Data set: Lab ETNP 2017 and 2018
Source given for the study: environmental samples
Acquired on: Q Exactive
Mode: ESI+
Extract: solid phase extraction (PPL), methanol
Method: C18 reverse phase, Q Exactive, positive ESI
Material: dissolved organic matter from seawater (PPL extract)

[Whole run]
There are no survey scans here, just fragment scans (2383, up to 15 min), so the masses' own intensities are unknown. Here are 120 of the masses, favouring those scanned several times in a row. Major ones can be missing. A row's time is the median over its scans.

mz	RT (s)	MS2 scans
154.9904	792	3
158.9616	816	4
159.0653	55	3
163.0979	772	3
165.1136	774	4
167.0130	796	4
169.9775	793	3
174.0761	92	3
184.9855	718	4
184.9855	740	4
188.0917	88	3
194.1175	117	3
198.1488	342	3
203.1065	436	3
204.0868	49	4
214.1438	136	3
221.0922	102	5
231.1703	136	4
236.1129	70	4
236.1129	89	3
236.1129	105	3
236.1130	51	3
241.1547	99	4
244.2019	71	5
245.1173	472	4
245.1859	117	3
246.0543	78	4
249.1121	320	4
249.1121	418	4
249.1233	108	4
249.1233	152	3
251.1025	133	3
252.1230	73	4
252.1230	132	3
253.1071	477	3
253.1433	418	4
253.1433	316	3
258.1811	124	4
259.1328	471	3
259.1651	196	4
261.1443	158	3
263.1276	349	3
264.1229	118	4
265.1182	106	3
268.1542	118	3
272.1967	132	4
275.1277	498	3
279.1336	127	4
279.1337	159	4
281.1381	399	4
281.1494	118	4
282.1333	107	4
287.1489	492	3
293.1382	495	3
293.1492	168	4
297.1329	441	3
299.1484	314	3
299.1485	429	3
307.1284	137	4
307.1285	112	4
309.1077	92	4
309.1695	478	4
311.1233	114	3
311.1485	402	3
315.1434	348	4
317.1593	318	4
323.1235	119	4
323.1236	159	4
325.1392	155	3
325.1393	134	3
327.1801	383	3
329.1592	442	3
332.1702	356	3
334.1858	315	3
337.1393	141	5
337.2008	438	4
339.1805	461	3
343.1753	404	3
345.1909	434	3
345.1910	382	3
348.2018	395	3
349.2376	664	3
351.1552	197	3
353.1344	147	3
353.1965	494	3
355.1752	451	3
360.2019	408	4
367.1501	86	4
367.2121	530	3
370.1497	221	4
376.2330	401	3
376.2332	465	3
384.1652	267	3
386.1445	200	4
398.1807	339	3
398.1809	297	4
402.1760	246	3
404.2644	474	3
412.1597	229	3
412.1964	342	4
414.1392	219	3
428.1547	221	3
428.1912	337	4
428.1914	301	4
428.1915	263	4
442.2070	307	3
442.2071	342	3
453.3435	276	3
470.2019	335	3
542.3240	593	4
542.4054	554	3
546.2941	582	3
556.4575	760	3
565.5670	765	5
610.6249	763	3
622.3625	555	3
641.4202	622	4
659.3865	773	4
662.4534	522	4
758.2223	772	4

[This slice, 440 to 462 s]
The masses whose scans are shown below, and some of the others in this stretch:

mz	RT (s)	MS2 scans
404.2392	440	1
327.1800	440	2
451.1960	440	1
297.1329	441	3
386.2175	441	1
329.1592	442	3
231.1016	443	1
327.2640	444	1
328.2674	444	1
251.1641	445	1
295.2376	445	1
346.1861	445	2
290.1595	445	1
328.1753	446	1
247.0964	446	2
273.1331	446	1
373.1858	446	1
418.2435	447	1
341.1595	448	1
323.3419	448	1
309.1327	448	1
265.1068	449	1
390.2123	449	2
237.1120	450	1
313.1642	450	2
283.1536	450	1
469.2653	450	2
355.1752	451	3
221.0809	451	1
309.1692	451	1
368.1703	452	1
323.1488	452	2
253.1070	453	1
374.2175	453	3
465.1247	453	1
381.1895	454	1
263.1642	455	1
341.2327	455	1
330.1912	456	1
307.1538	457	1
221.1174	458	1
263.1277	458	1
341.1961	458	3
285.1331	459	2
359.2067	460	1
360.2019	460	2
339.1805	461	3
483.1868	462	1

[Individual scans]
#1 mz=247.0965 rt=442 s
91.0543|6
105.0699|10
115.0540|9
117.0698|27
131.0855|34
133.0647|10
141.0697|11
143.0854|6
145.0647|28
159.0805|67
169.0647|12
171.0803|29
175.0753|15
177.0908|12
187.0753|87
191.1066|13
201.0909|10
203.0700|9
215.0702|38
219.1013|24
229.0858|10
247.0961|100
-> Composition C14H15O4+; not identified further.
Peak formulas, by exact mass:
  247.0961: C14H15O4+ precursor
  229.0858: C14H13O3+
  219.1013: C13H15O3+
  215.0702: C13H11O3+
  203.0700: C12H11O3+
  201.0909: C13H13O2+
  191.1066: C12H15O2+
  187.0753: C12H11O2+
  177.0908: C11H13O2+
  175.0753: C11H11O2+
  171.0803: C12H11O+
  169.0647: C12H9O+
  159.0805: C11H11O+
  145.0647: C10H9O+
  143.0854: C11H11+
  141.0697: C11H9+
  133.0647: C9H9O+
  131.0855: C10H11+
  117.0698: C9H9+
  115.0540: C9H7+
  105.0699: C8H9+
  91.0543: C7H7+

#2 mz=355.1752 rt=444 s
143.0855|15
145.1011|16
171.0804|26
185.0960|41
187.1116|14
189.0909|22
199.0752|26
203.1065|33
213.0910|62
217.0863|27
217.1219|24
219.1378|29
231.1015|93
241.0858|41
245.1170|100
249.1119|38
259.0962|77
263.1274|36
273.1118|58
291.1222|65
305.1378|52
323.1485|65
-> Likely formula C18H26O7 ([M+H]+, ion C18H27O7+).
Peak formulas, by exact mass:
  323.1485: C17H23O6+
  305.1378: C17H21O5+
  291.1222: C16H19O5+
  273.1118: C16H17O4+
  263.1274: C15H19O4+
  259.0962: C15H15O4+
  249.1119: C14H17O4+
  245.1170: C15H17O3+
  241.0858: C15H13O3+
  219.1378: C14H19O2+
  217.1219: C14H17O2+
  203.1065: C13H15O2+
  189.0909: C12H13O2+
  187.1116: C13H15O+
  185.0960: C13H13O+
  171.0804: C12H11O+
  145.1011: C11H13+
  143.0855: C11H11+

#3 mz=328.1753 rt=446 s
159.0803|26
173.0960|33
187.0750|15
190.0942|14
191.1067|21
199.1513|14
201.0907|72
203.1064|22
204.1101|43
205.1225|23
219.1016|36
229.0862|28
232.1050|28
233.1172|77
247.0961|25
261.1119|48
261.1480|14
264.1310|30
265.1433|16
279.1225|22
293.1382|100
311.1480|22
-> Likely formula C16H22O6 ([M+NH4]+, ion C16H26NO6+).
Ranked candidates for C16H22O6 [M+NH4]+:
  trimethyl 6,7-dimethylidenecyclooctane-1,1,4-tricarboxylate, C=C1CC(C(=O)OC)CCC(C(=O)OC)(C(=O)OC)CC1=C 5%
  COC(=O)C1=CCC2(C(=O)OC)CCC(C(C)=O)C2(O)CC1 5%
  something else 90%
Peak formulas, by exact mass:
  311.1480: C16H23O6+
  293.1382: C16H21O5+
  279.1225: C15H19O5+
  265.1433: C15H21O4+
  261.1119: C15H17O4+
  247.0961: C14H15O4+
  233.1172: C14H17O3+
  229.0862: C14H13O3+
  219.1016: C13H15O3+
  205.1225: C13H17O2+
  203.1064: C13H15O2+
  201.0907: C13H13O2+
  191.1067: C12H15O2+
  173.0960: C12H13O+
  159.0803: C11H11O+

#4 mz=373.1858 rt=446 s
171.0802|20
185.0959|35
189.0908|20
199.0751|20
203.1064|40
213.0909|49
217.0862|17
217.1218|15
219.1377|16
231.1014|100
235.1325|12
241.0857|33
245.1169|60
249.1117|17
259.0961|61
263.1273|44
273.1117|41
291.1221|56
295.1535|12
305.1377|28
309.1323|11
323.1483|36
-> Likely formula C18H28O8 ([M+H]+, ion C18H29O8+).
Peak formulas, by exact mass:
  323.1483: C17H23O6+
  309.1323: C16H21O6+
  305.1377: C17H21O5+
  295.1535: C16H23O5+
  291.1221: C16H19O5+
  273.1117: C16H17O4+
  263.1273: C15H19O4+
  259.0961: C15H15O4+
  245.1169: C15H17O3+
  241.0857: C15H13O3+
  235.1325: C14H19O3+
  219.1377: C14H19O2+
  203.1064: C13H15O2+
  199.0751: C13H11O2+
  189.0908: C12H13O2+
  185.0959: C13H13O+
  171.0802: C12H11O+

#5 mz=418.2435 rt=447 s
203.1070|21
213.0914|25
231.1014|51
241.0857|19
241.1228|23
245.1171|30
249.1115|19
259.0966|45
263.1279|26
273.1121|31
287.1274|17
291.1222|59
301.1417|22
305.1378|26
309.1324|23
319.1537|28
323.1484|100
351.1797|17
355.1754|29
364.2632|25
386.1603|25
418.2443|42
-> Probably not a sample metabolite as such: calcium adduct ion, CaC15H39N4O5Na+.

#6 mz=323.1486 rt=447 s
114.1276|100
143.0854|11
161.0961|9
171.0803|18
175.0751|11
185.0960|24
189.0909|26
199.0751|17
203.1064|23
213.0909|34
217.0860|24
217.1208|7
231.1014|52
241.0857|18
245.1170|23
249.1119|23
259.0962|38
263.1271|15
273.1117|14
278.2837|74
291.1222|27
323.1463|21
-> Composition C17H23O6+; not identified further.
Peak formulas, by exact mass:
  323.1463: C17H23O6+ precursor
  291.1222: C16H19O5+
  273.1117: C16H17O4+
  263.1271: C15H19O4+
  259.0962: C15H15O4+
  249.1119: C14H17O4+
  245.1170: C15H17O3+
  241.0857: C15H13O3+
  231.1014: C14H15O3+
  217.0860: C13H13O3+
  213.0909: C14H13O2+
  203.1064: C13H15O2+
  189.0909: C12H13O2+
  185.0960: C13H13O+
  175.0751: C11H11O2+
  171.0803: C12H11O+
  161.0961: C11H13O+
  143.0854: C11H11+

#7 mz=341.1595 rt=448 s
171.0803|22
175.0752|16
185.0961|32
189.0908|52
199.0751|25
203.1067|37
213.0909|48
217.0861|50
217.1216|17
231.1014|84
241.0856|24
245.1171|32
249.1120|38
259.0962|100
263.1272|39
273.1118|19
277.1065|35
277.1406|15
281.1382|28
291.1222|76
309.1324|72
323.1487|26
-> Likely formula C17H24O7 ([M+H]+, ion C17H25O7+).
Peak formulas, by exact mass:
  323.1487: C17H23O6+
  309.1324: C16H21O6+
  291.1222: C16H19O5+
  281.1382: C15H21O5+
  277.1065: C15H17O5+
  273.1118: C16H17O4+
  263.1272: C15H19O4+
  259.0962: C15H15O4+
  249.1120: C14H17O4+
  245.1171: C15H17O3+
  241.0856: C15H13O3+
  231.1014: C14H15O3+
  217.1216: C14H17O2+
  213.0909: C14H13O2+
  203.1067: C13H15O2+
  189.0908: C12H13O2+
  185.0961: C13H13O+
  175.0752: C11H11O2+
  171.0803: C12H11O+

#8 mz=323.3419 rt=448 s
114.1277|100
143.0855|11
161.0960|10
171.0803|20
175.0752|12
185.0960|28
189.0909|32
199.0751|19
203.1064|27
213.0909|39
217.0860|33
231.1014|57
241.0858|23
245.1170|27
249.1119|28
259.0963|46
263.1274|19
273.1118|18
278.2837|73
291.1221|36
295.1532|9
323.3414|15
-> Best ion formula, uncertain: C21H43N2+. Much of the strong signal is not assigned to this ion.

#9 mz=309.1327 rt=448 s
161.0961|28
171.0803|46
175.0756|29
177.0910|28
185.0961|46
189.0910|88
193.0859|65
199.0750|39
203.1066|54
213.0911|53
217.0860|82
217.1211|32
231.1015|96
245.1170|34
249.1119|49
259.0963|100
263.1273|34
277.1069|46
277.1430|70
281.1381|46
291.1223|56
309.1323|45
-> Composition C16H21O6+; not identified further.
Peak formulas, by exact mass:
  309.1323: C16H21O6+ precursor
  291.1223: C16H19O5+
  281.1381: C15H21O5+
  277.1069: C15H17O5+
  263.1273: C15H19O4+
  259.0963: C15H15O4+
  249.1119: C14H17O4+
  245.1170: C15H17O3+
  231.1015: C14H15O3+
  217.0860: C13H13O3+
  213.0911: C14H13O2+
  203.1066: C13H15O2+
  199.0750: C13H11O2+
  193.0859: C11H13O3+
  189.0910: C12H13O2+
  185.0961: C13H13O+
  177.0910: C11H13O2+
  175.0756: C11H11O2+
  171.0803: C12H11O+
  161.0961: C11H13O+

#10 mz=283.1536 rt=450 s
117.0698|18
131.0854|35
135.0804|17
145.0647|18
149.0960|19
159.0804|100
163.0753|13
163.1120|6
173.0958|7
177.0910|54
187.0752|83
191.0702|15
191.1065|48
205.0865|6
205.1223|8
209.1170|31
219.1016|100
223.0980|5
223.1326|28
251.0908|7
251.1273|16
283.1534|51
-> Composition C15H23O5+; not identified further.
Peak formulas, by exact mass:
  283.1534: C15H23O5+ precursor
  251.1273: C14H19O4+
  223.1326: C13H19O3+
  219.1016: C13H15O3+
  209.1170: C12H17O3+
  205.1223: C13H17O2+
  205.0865: C12H13O3+
  191.1065: C12H15O2+
  187.0752: C12H11O2+
  177.0910: C11H13O2+
  173.0958: C12H13O+
  163.1120: C11H15O+
  163.0753: C10H11O2+
  149.0960: C10H13O+
  145.0647: C10H9O+
  135.0804: C9H11O+
  131.0854: C10H11+
  117.0698: C9H9+

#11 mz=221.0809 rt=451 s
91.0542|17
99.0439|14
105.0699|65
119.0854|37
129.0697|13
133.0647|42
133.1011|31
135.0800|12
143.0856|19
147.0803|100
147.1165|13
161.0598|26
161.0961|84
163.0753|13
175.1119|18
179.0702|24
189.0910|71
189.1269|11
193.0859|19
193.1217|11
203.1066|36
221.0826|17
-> Composition C12H13O4+; not identified further.
Peak formulas, by exact mass:
  221.0826: C12H13O4+ precursor
  193.0859: C11H13O3+
  179.0702: C10H11O3+
  163.0753: C10H11O2+
  161.0598: C10H9O2+
  147.0803: C10H11O+
  143.0856: C11H11+
  135.0800: C9H11O+
  133.1011: C10H13+
  133.0647: C9H9O+
  129.0697: C10H9+
  119.0854: C9H11+
  105.0699: C8H9+
  99.0439: C5H7O2+
  91.0542: C7H7+

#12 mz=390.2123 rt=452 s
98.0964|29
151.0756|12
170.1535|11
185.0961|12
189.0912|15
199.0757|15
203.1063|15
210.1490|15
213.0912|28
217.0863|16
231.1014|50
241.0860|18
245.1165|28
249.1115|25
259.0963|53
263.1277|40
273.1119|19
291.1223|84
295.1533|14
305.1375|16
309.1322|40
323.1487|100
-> Comes out with scan 4, and together they fit one molecule, C18H28O8, as [M+H]+ there and [M+NH4]+ here. The ion is then C18H32NO8+.
Peak formulas, by exact mass:
  323.1487: C17H23O6+
  309.1322: C16H21O6+
  305.1375: C17H21O5+
  295.1533: C16H23O5+
  291.1223: C16H19O5+
  273.1119: C16H17O4+
  263.1277: C15H19O4+
  259.0963: C15H15O4+
  245.1165: C15H17O3+
  213.0912: C14H13O2+
  210.1490: C12H20NO2+
  203.1063: C13H15O2+
  199.0757: C13H11O2+
  189.0912: C12H13O2+
  185.0961: C13H13O+
  170.1535: C10H20NO+
  151.0756: C9H11O2+

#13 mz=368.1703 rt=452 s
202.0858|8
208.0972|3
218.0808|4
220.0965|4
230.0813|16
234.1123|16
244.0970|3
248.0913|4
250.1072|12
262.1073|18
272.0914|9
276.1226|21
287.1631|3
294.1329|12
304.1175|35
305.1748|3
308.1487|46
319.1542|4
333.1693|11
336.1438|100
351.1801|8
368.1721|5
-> Likely formula C18H25NO7 ([M+H]+, ion C18H26NO7+).
Peak formulas, by exact mass:
  368.1721: C18H26NO7+ precursor
  336.1438: C17H22NO6+
  308.1487: C16H22NO5+
  304.1175: C16H18NO5+
  294.1329: C15H20NO5+
  276.1226: C15H18NO4+
  272.0914: C15H14NO4+
  262.1073: C14H16NO4+
  250.1072: C13H16NO4+
  234.1123: C13H16NO3+
  202.0858: C12H12NO2+

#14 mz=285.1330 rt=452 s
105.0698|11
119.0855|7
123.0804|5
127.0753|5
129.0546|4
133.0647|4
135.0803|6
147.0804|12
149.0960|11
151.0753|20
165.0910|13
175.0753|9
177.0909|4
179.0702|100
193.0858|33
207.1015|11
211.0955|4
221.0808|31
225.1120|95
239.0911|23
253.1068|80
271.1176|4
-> Likely formula C14H20O6 ([M+H]+, ion C14H21O6+).
Peak formulas, by exact mass:
  253.1068: C13H17O5+
  239.0911: C12H15O5+
  225.1120: C12H17O4+
  221.0808: C12H13O4+
  207.1015: C12H15O3+
  193.0858: C11H13O3+
  179.0702: C10H11O3+
  175.0753: C11H11O2+
  165.0910: C10H13O2+
  151.0753: C9H11O2+
  149.0960: C10H13O+
  147.0804: C10H11O+
  135.0803: C9H11O+
  133.0647: C9H9O+
  129.0546: C6H9O3+
  127.0753: C7H11O2+
  123.0804: C8H11O+
  119.0855: C9H11+
  105.0698: C8H9+

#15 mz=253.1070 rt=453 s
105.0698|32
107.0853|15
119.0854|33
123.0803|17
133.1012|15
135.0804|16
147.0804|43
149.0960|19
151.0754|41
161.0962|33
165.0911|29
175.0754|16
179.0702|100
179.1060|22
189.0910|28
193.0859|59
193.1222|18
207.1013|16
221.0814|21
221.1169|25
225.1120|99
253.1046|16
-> Composition C13H17O5+; not identified further.
Peak formulas, by exact mass:
  253.1046: C13H17O5+ precursor
  225.1120: C12H17O4+
  221.0814: C12H13O4+
  207.1013: C12H15O3+
  193.0859: C11H13O3+
  189.0910: C12H13O2+
  179.1060: C11H15O2+
  179.0702: C10H11O3+
  175.0754: C11H11O2+
  165.0911: C10H13O2+
  161.0962: C11H13O+
  151.0754: C9H11O2+
  149.0960: C10H13O+
  147.0804: C10H11O+
  135.0804: C9H11O+
  133.1012: C10H13+
  123.0803: C8H11O+
  119.0854: C9H11+
  107.0853: C8H11+
  105.0698: C8H9+

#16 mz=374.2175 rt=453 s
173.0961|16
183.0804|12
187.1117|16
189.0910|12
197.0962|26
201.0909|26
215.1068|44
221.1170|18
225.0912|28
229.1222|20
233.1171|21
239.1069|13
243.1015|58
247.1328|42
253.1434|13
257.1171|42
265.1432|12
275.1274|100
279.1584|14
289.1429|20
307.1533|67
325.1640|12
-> Likely formula C18H28O7 ([M+NH4]+, ion C18H32NO7+).
Peak formulas, by exact mass:
  325.1640: C17H25O6+
  307.1533: C17H23O5+
  289.1429: C17H21O4+
  279.1584: C16H23O4+
  275.1274: C16H19O4+
  265.1432: C15H21O4+
  257.1171: C16H17O3+
  253.1434: C14H21O4+
  247.1328: C15H19O3+
  243.1015: C15H15O3+
  229.1222: C15H17O2+
  201.0909: C13H13O2+
  197.0962: C14H13O+
  189.0910: C12H13O2+
  187.1117: C13H15O+
  183.0804: C13H11O+
  173.0961: C12H13O+

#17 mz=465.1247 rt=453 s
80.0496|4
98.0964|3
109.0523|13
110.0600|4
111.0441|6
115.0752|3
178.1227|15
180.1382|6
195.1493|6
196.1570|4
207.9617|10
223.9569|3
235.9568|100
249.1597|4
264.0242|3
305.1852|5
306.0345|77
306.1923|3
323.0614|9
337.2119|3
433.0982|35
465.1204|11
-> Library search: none. Candidate ion formulas, none certain: C22H26ClN2O5S+ 0.15. Losses from the precursor: CH4O to 433.0982. Low-mass fragments fit 111.0441 C6H7O2+.

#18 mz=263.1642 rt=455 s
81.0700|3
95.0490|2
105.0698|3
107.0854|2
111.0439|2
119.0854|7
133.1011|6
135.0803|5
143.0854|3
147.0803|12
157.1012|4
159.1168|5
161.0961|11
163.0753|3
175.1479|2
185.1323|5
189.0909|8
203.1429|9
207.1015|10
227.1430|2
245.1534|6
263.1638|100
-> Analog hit: Terrecyclic Acid | C=C1C(=O)CC2C3CCC(C(=O)O)C12CC3(C)C | [M+H]+ | delta +14.0157 | +CH2. That gives C16H22O3 ([M+H]+). The formula is firmer than the structure.
Peak formulas, by exact mass:
  263.1638: C16H23O3+ precursor
  245.1534: C16H21O2+
  227.1430: C16H19O+
  207.1015: C12H15O3+
  203.1429: C14H19O+
  189.0909: C12H13O2+
  185.1323: C14H17+
  175.1479: C13H19+
  161.0961: C11H13O+
  159.1168: C12H15+
  157.1012: C12H13+
  147.0803: C10H11O+
  143.0854: C11H11+
  133.1011: C10H13+
  119.0854: C9H11+
  107.0854: C8H11+
  105.0698: C8H9+

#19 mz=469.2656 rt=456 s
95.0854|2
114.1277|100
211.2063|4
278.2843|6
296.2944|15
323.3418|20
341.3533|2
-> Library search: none. Candidate ion formulas, none certain: C22H37N4O7+ 0.20. Low-mass fragments fit 114.1277 C7H16N+.

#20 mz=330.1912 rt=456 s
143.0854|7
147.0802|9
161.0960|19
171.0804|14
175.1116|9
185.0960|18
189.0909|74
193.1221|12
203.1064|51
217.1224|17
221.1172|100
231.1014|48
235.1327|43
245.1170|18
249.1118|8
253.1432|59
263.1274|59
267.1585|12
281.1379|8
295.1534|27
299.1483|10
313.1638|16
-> Likely formula C16H24O6 ([M+NH4]+, ion C16H28NO6+).
Peak formulas, by exact mass:
  313.1638: C16H25O6+
  299.1483: C15H23O6+
  295.1534: C16H23O5+
  281.1379: C15H21O5+
  267.1585: C15H23O4+
  263.1274: C15H19O4+
  253.1432: C14H21O4+
  249.1118: C14H17O4+
  245.1170: C15H17O3+
  235.1327: C14H19O3+
  231.1014: C14H15O3+
  221.1172: C13H17O3+
  217.1224: C14H17O2+
  203.1064: C13H15O2+
  193.1221: C12H17O2+
  185.0960: C13H13O+
  175.1116: C12H15O+
  171.0804: C12H11O+
  161.0960: C11H13O+
  147.0802: C10H11O+
  143.0854: C11H11+

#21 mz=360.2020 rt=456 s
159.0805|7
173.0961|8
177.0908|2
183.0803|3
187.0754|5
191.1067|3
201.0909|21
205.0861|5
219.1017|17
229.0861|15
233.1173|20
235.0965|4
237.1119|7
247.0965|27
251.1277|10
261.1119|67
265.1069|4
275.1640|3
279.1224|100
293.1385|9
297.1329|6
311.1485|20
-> Likely formula C17H26O7 ([M+NH4]+, ion C17H30NO7+).
Peak formulas, by exact mass:
  311.1485: C16H23O6+
  297.1329: C15H21O6+
  293.1385: C16H21O5+
  279.1224: C15H19O5+
  265.1069: C14H17O5+
  261.1119: C15H17O4+
  251.1277: C14H19O4+
  247.0965: C14H15O4+
  233.1173: C14H17O3+
  229.0861: C14H13O3+
  187.0754: C12H11O2+
  173.0961: C12H13O+
  159.0805: C11H11O+

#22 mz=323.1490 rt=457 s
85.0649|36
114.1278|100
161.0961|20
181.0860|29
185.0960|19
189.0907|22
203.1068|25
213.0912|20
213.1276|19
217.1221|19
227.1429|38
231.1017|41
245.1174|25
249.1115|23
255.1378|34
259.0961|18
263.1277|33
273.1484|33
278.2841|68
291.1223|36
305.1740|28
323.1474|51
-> Elutes with scan 7, and the two masses fit one molecule, C17H24O7, as [M+H]+ there and [M+H-H2O]+ here. The ion is then C17H23O6+.
Ranked candidates for C17H22O6 [M+H]+:
  Tetraneurin A, C=C1C(=O)OC2C1CCC(COC(C)=O)C1(O)CCC(=O)C21C 20%
  CC(=O)OCC1=C2C(O)CC(C)=CCCC3(C)OC3C2OC1=O 5%
  CC(=O)OC1CC(C)(O)C2CC(=O)C(C)=C2C2OC(=O)C(C)C12 4%
  something else 71%
Peak formulas, by exact mass:
  323.1474: C17H23O6+ precursor
  291.1223: C16H19O5+
  263.1277: C15H19O4+
  259.0961: C15H15O4+
  249.1115: C14H17O4+
  245.1174: C15H17O3+
  231.1017: C14H15O3+
  227.1429: C16H19O+
  217.1221: C14H17O2+
  213.1276: C15H17O+
  213.0912: C14H13O2+
  203.1068: C13H15O2+
  189.0907: C12H13O2+
  185.0960: C13H13O+
  181.0860: C10H13O3+
  161.0961: C11H13O+
  85.0649: C5H9O+

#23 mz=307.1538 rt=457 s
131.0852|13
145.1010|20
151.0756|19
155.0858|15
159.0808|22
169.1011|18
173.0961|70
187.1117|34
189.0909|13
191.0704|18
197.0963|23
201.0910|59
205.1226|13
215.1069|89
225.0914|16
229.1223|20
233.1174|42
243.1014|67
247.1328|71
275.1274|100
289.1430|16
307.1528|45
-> Composition C17H23O5+; not identified further.
Peak formulas, by exact mass:
  307.1528: C17H23O5+ precursor
  289.1430: C17H21O4+
  275.1274: C16H19O4+
  247.1328: C15H19O3+
  243.1014: C15H15O3+
  233.1174: C14H17O3+
  229.1223: C15H17O2+
  225.0914: C15H13O2+
  215.1069: C14H15O2+
  205.1226: C13H17O2+
  201.0910: C13H13O2+
  197.0963: C14H13O+
  191.0704: C11H11O3+
  189.0909: C12H13O2+
  187.1117: C13H15O+
  173.0961: C12H13O+
  169.1011: C13H13+
  159.0808: C11H11O+
  155.0858: C12H11+
  151.0756: C9H11O2+
  145.1010: C11H13+
  131.0852: C10H11+

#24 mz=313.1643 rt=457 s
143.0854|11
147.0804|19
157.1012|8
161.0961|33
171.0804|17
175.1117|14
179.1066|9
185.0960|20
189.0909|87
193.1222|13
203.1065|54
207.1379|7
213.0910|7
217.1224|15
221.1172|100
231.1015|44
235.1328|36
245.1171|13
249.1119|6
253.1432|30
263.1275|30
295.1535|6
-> Composition C16H25O6+; not identified further.
Peak formulas, by exact mass:
  295.1535: C16H23O5+
  263.1275: C15H19O4+
  253.1432: C14H21O4+
  249.1119: C14H17O4+
  245.1171: C15H17O3+
  235.1328: C14H19O3+
  231.1015: C14H15O3+
  221.1172: C13H17O3+
  217.1224: C14H17O2+
  213.0910: C14H13O2+
  207.1379: C13H19O2+
  203.1065: C13H15O2+
  193.1222: C12H17O2+
  185.0960: C13H13O+
  179.1066: C11H15O2+
  175.1117: C12H15O+
  171.0804: C12H11O+
  161.0961: C11H13O+
  157.1012: C12H13+
  147.0804: C10H11O+
  143.0854: C11H11+

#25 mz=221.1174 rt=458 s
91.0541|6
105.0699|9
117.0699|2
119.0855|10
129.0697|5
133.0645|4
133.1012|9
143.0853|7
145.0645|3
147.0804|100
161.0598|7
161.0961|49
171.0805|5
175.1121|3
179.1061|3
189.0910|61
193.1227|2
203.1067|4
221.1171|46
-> Composition C13H17O3+; not identified further.
Peak formulas, by exact mass:
  221.1171: C13H17O3+ precursor
  189.0910: C12H13O2+
  171.0805: C12H11O+
  161.0961: C11H13O+
  161.0598: C10H9O2+
  147.0804: C10H11O+
  143.0853: C11H11+
  133.1012: C10H13+
  133.0645: C9H9O+
  129.0697: C10H9+
  119.0855: C9H11+
  105.0699: C8H9+
  91.0541: C7H7+

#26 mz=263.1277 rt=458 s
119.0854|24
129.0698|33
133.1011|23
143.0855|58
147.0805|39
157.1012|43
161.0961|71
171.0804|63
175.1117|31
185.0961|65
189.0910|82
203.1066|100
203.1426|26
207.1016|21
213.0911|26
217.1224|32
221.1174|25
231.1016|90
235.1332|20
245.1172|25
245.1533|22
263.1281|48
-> Composition C15H19O4+; not identified further.
Peak formulas, by exact mass:
  263.1281: C15H19O4+ precursor
  245.1172: C15H17O3+
  235.1332: C14H19O3+
  231.1016: C14H15O3+
  221.1174: C13H17O3+
  217.1224: C14H17O2+
  213.0911: C14H13O2+
  207.1016: C12H15O3+
  203.1066: C13H15O2+
  189.0910: C12H13O2+
  185.0961: C13H13O+
  175.1117: C12H15O+
  171.0804: C12H11O+
  161.0961: C11H13O+
  157.1012: C12H13+
  147.0805: C10H11O+
  143.0855: C11H11+
  133.1011: C10H13+
  129.0698: C10H9+
  119.0854: C9H11+

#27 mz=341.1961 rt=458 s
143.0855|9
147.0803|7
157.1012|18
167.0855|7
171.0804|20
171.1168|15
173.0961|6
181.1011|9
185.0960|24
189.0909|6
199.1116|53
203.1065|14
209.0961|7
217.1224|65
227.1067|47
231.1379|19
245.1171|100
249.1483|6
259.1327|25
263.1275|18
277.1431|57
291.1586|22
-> Likely formula C18H28O6 ([M+H]+, ion C18H29O6+).
Peak formulas, by exact mass:
  291.1586: C17H23O4+
  277.1431: C16H21O4+
  263.1275: C15H19O4+
  259.1327: C16H19O3+
  249.1483: C15H21O3+
  245.1171: C15H17O3+
  231.1379: C15H19O2+
  227.1067: C15H15O2+
  209.0961: C15H13O+
  185.0960: C13H13O+
  181.1011: C14H13+
  173.0961: C12H13O+
  171.1168: C13H15+
  171.0804: C12H11O+
  167.0855: C13H11+
  157.1012: C12H13+
  147.0803: C10H11O+
  143.0855: C11H11+

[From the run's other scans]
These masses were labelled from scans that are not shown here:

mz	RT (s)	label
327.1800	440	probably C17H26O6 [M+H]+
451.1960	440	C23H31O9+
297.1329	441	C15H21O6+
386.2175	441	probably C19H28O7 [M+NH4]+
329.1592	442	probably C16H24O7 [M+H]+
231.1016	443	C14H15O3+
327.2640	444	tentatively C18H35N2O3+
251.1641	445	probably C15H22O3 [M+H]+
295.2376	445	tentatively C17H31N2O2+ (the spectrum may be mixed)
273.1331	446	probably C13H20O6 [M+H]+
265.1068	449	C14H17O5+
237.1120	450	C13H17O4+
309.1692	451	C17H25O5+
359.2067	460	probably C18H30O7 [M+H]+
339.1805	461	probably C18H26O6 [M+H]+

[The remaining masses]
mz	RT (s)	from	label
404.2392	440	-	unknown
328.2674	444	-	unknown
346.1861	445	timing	probably [M+NH4]+ of the molecule that gives 329.1592 (C16H24O7)
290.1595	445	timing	probably [M+NH4]+ of the molecule that gives 273.1331 (C13H20O6)
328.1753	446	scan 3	probably C16H22O6 [M+NH4]+
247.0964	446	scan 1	C14H15O4+
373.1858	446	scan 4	probably C18H28O8 [M+H]+
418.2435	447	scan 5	probably a calcium adduct ion
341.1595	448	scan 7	probably C17H24O7 [M+H]+
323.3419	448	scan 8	tentatively C21H43N2+ (the spectrum may be mixed)
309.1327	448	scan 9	C16H21O6+
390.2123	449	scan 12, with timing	probably [M+NH4]+ of the molecule that gives 373.1858 (C18H28O8)
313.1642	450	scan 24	C16H25O6+
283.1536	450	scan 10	C15H23O5+
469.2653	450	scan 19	unknown
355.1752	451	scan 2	probably C18H26O7 [M+H]+
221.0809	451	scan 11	C12H13O4+
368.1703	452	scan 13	probably C18H25NO7 [M+H]+
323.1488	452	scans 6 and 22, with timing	probably [M+H-H2O]+ of the molecule that gives 341.1595 (C17H24O7)
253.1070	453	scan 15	C13H17O5+
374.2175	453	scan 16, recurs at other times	probably C18H28O7 [M+NH4]+ (perhaps background, or a peak's tail)
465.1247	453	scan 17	unknown
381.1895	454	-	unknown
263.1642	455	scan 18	probably C16H22O3 [M+H]+
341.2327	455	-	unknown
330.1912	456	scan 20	probably C16H24O6 [M+NH4]+
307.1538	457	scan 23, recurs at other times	C17H23O5+ (perhaps background, or a peak's tail)
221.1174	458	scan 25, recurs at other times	C13H17O3+ (perhaps background, or a peak's tail)
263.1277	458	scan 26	C15H19O4+
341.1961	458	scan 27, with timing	probably [M+H-H2O]+ of the molecule that gives 359.2067 (C18H30O7)
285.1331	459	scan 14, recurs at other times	probably C14H20O6 [M+H]+ (perhaps background, or a peak's tail)
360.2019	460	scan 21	probably C17H26O7 [M+NH4]+
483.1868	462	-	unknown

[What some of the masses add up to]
- At 442 s, 2 masses probably come from one molecule, C16H24O7: 329.1592 [M+H]+ and 346.1861 [M+NH4]+.
- At 446 s, 2 masses probably come from one molecule, C13H20O6: 273.1331 [M+H]+ and 290.1595 [M+NH4]+.
- At 446 s, 2 masses probably come from one molecule, C18H28O8: 373.1858 [M+H]+ and 390.2123 [M+NH4]+.
- At 448 s, 2 masses probably come from one molecule, C17H24O7: 341.1595 [M+H]+ and 323.1488 [M+H-H2O]+.
- At 460 s, 2 masses probably come from one molecule, C18H30O7: 359.2067 [M+H]+ and 341.1961 [M+H-H2O]+.